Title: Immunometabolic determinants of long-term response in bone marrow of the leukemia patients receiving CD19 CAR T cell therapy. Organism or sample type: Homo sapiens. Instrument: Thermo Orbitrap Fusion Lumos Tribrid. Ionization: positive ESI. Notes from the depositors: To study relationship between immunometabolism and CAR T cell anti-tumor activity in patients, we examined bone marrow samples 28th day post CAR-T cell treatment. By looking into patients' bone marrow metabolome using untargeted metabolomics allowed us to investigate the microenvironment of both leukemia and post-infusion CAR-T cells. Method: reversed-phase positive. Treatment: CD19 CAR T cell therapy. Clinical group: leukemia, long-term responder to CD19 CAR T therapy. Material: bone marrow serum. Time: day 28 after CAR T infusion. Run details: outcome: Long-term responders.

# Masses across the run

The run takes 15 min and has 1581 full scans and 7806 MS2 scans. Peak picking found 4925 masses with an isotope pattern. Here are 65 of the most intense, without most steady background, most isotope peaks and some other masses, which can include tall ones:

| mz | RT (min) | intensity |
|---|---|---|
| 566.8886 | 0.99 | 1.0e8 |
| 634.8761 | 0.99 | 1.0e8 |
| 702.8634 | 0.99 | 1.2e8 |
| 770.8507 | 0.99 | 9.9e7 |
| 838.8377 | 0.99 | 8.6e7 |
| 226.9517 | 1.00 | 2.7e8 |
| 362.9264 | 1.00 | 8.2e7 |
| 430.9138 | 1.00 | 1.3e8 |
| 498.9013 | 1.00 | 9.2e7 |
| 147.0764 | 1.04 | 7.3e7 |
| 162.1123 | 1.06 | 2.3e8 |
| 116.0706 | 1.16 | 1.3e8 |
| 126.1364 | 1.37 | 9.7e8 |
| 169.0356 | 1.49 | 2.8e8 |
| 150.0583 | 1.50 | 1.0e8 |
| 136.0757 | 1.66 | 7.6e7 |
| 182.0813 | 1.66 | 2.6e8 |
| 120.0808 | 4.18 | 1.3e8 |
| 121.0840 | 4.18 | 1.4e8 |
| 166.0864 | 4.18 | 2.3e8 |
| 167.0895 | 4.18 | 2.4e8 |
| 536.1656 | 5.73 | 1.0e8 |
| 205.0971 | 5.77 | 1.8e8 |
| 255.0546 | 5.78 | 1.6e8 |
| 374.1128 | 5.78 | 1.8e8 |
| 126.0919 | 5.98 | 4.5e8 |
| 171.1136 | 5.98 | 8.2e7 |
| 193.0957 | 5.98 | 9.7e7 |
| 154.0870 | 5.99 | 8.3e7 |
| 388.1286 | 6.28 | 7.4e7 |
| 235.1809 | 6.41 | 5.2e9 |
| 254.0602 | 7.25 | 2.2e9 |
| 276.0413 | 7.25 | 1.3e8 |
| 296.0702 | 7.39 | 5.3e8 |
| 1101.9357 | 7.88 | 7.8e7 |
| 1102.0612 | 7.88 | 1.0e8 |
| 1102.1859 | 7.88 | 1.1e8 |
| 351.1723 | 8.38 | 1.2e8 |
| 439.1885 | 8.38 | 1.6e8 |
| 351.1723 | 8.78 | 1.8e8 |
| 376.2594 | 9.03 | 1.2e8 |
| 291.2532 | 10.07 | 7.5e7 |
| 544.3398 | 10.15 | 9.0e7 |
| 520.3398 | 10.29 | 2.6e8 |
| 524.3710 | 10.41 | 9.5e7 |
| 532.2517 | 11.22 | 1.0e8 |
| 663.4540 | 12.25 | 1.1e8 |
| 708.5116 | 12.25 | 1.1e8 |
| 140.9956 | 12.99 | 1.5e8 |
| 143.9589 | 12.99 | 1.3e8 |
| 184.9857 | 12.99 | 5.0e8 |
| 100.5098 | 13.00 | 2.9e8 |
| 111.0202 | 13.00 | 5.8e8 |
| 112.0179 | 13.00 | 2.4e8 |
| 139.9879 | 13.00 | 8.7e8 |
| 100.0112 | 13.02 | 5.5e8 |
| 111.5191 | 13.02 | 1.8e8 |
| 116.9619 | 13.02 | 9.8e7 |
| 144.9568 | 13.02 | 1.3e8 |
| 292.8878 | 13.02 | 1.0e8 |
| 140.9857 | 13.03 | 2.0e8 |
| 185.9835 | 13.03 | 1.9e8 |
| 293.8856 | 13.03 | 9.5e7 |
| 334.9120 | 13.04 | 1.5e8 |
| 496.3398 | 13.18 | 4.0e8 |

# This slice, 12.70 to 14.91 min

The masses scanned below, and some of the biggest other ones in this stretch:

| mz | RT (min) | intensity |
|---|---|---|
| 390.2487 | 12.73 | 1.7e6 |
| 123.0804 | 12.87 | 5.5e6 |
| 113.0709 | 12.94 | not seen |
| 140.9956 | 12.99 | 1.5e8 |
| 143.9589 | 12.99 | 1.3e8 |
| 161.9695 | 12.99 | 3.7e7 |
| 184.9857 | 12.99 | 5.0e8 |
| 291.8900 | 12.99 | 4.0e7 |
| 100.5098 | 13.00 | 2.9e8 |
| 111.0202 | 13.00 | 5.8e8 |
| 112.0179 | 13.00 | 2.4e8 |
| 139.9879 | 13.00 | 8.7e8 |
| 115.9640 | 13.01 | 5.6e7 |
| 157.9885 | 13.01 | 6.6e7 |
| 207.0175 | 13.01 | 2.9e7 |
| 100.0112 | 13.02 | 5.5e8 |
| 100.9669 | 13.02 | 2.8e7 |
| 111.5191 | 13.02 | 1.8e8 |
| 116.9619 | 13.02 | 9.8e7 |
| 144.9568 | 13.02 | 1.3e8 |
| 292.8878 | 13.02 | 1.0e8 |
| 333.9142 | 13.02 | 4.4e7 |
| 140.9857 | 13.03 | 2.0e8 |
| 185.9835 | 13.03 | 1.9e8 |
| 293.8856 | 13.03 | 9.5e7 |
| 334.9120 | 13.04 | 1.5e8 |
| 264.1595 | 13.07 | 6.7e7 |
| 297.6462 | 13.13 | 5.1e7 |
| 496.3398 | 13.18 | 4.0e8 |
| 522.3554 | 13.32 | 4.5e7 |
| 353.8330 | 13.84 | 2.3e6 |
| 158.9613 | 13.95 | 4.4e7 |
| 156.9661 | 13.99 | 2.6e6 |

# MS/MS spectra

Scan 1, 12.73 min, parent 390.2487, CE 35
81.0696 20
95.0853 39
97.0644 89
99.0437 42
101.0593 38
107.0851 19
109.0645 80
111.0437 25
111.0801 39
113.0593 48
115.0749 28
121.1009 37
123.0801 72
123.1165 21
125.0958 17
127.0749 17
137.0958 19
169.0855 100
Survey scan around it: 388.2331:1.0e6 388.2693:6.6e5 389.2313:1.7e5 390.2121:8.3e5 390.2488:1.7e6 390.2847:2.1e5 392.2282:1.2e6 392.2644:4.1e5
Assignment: Ion C19H36NO7+, likely [M+NH4]+ of C19H32O7; structure open.
Peak assignments:
- 169.0855 C9H13O3+
- 137.0958 C9H13O+
- 127.0749 C7H11O2+
- 125.0958 C8H13O+
- 123.1165 C9H15+
- 123.0801 C8H11O+
- 121.1009 C9H13+
- 115.0749 C6H11O2+
- 113.0593 C6H9O2+
- 111.0801 C7H11O+
- 111.0437 C6H7O2+
- 109.0645 C7H9O+
- 107.0851 C8H11+
- 101.0593 C5H9O2+
- 99.0437 C5H7O2+
- 97.0644 C6H9O+
- 95.0853 C7H11+
- 81.0696 C6H9+

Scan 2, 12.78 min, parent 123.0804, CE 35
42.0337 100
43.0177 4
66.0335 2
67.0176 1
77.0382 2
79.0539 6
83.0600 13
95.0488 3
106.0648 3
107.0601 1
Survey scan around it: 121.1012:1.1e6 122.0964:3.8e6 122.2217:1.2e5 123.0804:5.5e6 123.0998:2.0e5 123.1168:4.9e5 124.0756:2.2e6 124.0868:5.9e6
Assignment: Ion formula C8H11O+; adduct and structure open. This scan alone may not settle the call. Much of the strong signal is not assigned to this ion.

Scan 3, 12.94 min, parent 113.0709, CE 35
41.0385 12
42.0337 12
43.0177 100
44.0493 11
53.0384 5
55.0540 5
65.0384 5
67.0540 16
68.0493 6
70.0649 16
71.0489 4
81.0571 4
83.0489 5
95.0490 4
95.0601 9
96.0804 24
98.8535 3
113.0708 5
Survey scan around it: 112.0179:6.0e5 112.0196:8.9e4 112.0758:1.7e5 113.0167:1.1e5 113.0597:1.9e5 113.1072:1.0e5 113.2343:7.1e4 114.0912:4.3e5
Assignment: Ion C5H9N2O+, likely [M+H]+ of C5H8N2O; structure open.
Peak assignments:
- 113.0708 C5H9N2O+ (precursor)
- 95.0601 C5H7N2+ (loss of H2O)
- 71.0489 C4H7O+ (loss of CH2N2)
- 70.0649 C4H8N+ (loss of HNCO)
- 68.0493 C4H6N+ (loss of CH3NO)
- 55.0540 C4H7+ (loss of CH2N2O)
- 53.0384 C4H5+ (loss of CH4N2O)
- 44.0493 C2H6N+ (loss of C3H3NO)
- 43.0177 C2H3O+ (loss of C3H6N2)
- 42.0337 C2H4N+ (loss of C3H5NO)
- 41.0385 C3H5+ (loss of C2H4N2O)
Candidates for C5H8N2O [M+H]+, with the chance of each:
- 8% 4,5-dimethyl-1,3-oxazol-2-amine, Cc1nc(N)oc1C
- 6% CC(=O)CC1(C)N=N1 (in silico)
- 3% 1-(4,5-dihydro-1H-pyrazol-3-yl)ethanone, CC(=O)C1=NNCC1
- 83% something else

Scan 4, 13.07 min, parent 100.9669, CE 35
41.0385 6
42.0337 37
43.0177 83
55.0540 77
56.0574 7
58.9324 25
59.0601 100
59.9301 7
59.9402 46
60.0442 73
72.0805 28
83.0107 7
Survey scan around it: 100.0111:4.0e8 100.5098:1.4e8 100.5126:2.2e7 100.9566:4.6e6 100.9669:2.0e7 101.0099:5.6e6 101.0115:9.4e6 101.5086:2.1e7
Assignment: No formula scored well. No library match. The spectrum may be mixed.

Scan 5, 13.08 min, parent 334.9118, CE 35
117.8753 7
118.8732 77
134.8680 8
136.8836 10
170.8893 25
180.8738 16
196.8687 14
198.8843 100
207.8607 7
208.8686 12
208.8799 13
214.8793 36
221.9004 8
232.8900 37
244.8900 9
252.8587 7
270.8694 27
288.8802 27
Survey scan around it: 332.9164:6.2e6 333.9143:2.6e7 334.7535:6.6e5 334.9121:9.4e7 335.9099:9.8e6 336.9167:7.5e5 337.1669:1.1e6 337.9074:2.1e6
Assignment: Reads as inorganic or metal-containing ion.

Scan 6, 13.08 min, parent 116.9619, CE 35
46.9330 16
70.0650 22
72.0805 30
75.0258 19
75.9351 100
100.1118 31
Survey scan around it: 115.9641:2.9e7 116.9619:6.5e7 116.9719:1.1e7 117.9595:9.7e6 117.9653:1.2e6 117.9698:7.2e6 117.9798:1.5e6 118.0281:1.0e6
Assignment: No formula scored well. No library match.

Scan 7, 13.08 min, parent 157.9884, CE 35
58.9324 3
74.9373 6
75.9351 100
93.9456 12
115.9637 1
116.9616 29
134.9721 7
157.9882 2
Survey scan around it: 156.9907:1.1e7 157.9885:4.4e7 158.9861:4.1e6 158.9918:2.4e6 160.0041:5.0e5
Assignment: Reads as inorganic or metal-containing ion.

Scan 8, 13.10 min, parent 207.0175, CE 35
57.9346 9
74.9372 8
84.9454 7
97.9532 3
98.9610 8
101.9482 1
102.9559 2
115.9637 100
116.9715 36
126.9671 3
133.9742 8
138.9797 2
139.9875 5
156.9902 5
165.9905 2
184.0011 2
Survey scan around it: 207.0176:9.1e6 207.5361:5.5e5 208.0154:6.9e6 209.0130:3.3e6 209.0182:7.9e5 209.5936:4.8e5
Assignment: Reads as inorganic or metal-containing ion.

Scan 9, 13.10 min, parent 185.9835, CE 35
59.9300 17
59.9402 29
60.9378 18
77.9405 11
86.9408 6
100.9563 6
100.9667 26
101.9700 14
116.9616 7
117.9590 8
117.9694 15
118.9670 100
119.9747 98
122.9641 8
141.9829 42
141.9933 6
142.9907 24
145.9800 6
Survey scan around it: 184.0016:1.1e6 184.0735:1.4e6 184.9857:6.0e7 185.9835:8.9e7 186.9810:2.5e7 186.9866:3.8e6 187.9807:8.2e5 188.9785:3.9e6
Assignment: Reads as inorganic or metal-containing ion.

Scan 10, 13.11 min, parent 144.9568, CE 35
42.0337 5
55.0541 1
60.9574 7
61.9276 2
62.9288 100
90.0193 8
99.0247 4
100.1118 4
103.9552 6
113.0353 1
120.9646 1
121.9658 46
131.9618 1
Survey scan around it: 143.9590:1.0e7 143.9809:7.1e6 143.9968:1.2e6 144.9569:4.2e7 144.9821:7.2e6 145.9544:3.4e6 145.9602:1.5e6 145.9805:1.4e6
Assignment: Reads as inorganic or metal-containing ion.

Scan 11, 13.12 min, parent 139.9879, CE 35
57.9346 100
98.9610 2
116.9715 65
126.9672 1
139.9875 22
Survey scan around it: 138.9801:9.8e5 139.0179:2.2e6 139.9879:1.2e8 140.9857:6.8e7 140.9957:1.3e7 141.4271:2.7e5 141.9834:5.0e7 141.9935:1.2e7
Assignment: Reads as inorganic or metal-containing ion.

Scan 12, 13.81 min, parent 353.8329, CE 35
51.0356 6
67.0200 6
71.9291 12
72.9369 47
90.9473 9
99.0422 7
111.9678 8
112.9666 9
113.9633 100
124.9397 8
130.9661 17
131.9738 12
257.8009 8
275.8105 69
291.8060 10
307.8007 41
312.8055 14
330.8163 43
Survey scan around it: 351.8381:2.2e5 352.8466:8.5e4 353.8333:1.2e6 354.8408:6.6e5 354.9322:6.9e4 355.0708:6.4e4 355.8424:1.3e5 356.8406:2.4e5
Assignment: Reads as inorganic or metal-containing ion.

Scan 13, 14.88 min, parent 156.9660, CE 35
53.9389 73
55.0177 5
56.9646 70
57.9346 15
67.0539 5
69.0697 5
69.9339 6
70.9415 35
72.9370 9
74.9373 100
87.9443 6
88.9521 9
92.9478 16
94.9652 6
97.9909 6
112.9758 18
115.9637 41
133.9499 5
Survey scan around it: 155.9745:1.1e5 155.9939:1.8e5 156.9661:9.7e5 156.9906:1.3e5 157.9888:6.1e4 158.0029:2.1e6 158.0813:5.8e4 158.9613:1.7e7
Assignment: Reads as inorganic or metal-containing ion.

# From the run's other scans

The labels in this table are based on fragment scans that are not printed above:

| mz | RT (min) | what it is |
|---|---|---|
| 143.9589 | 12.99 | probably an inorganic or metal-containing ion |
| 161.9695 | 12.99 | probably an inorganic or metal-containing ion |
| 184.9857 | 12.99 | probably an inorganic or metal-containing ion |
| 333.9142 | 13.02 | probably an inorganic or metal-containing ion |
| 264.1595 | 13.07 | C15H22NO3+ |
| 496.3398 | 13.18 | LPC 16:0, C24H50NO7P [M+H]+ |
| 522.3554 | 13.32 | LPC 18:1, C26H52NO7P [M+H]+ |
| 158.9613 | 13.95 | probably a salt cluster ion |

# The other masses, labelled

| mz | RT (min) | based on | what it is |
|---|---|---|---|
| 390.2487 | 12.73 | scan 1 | probably C19H32O7 [M+NH4]+ |
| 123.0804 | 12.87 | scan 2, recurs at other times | probably C8H11O+ (the spectrum may be mixed) (perhaps background, or a peak's tail) |
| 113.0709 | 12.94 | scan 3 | probably C5H8N2O [M+H]+ (not in the survey scan, so doubtful) |
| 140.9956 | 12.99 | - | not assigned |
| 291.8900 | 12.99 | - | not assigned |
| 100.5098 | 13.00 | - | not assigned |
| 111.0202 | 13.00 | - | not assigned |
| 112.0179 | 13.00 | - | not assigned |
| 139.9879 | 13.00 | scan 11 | probably an inorganic or metal-containing ion |
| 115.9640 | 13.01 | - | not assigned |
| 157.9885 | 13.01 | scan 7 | probably an inorganic or metal-containing ion |
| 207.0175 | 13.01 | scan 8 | probably an inorganic or metal-containing ion |
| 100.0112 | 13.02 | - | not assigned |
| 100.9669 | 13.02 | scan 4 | not assigned |
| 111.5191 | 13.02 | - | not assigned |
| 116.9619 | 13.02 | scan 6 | not assigned |
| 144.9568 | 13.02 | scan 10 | probably an inorganic or metal-containing ion |
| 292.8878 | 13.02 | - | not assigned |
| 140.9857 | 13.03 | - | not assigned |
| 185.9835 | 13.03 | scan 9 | probably an inorganic or metal-containing ion |
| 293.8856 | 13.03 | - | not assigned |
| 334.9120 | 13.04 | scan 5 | probably an inorganic or metal-containing ion |
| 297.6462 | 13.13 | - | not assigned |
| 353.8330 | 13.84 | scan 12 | probably an inorganic or metal-containing ion |
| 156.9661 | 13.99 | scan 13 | probably an inorganic or metal-containing ion |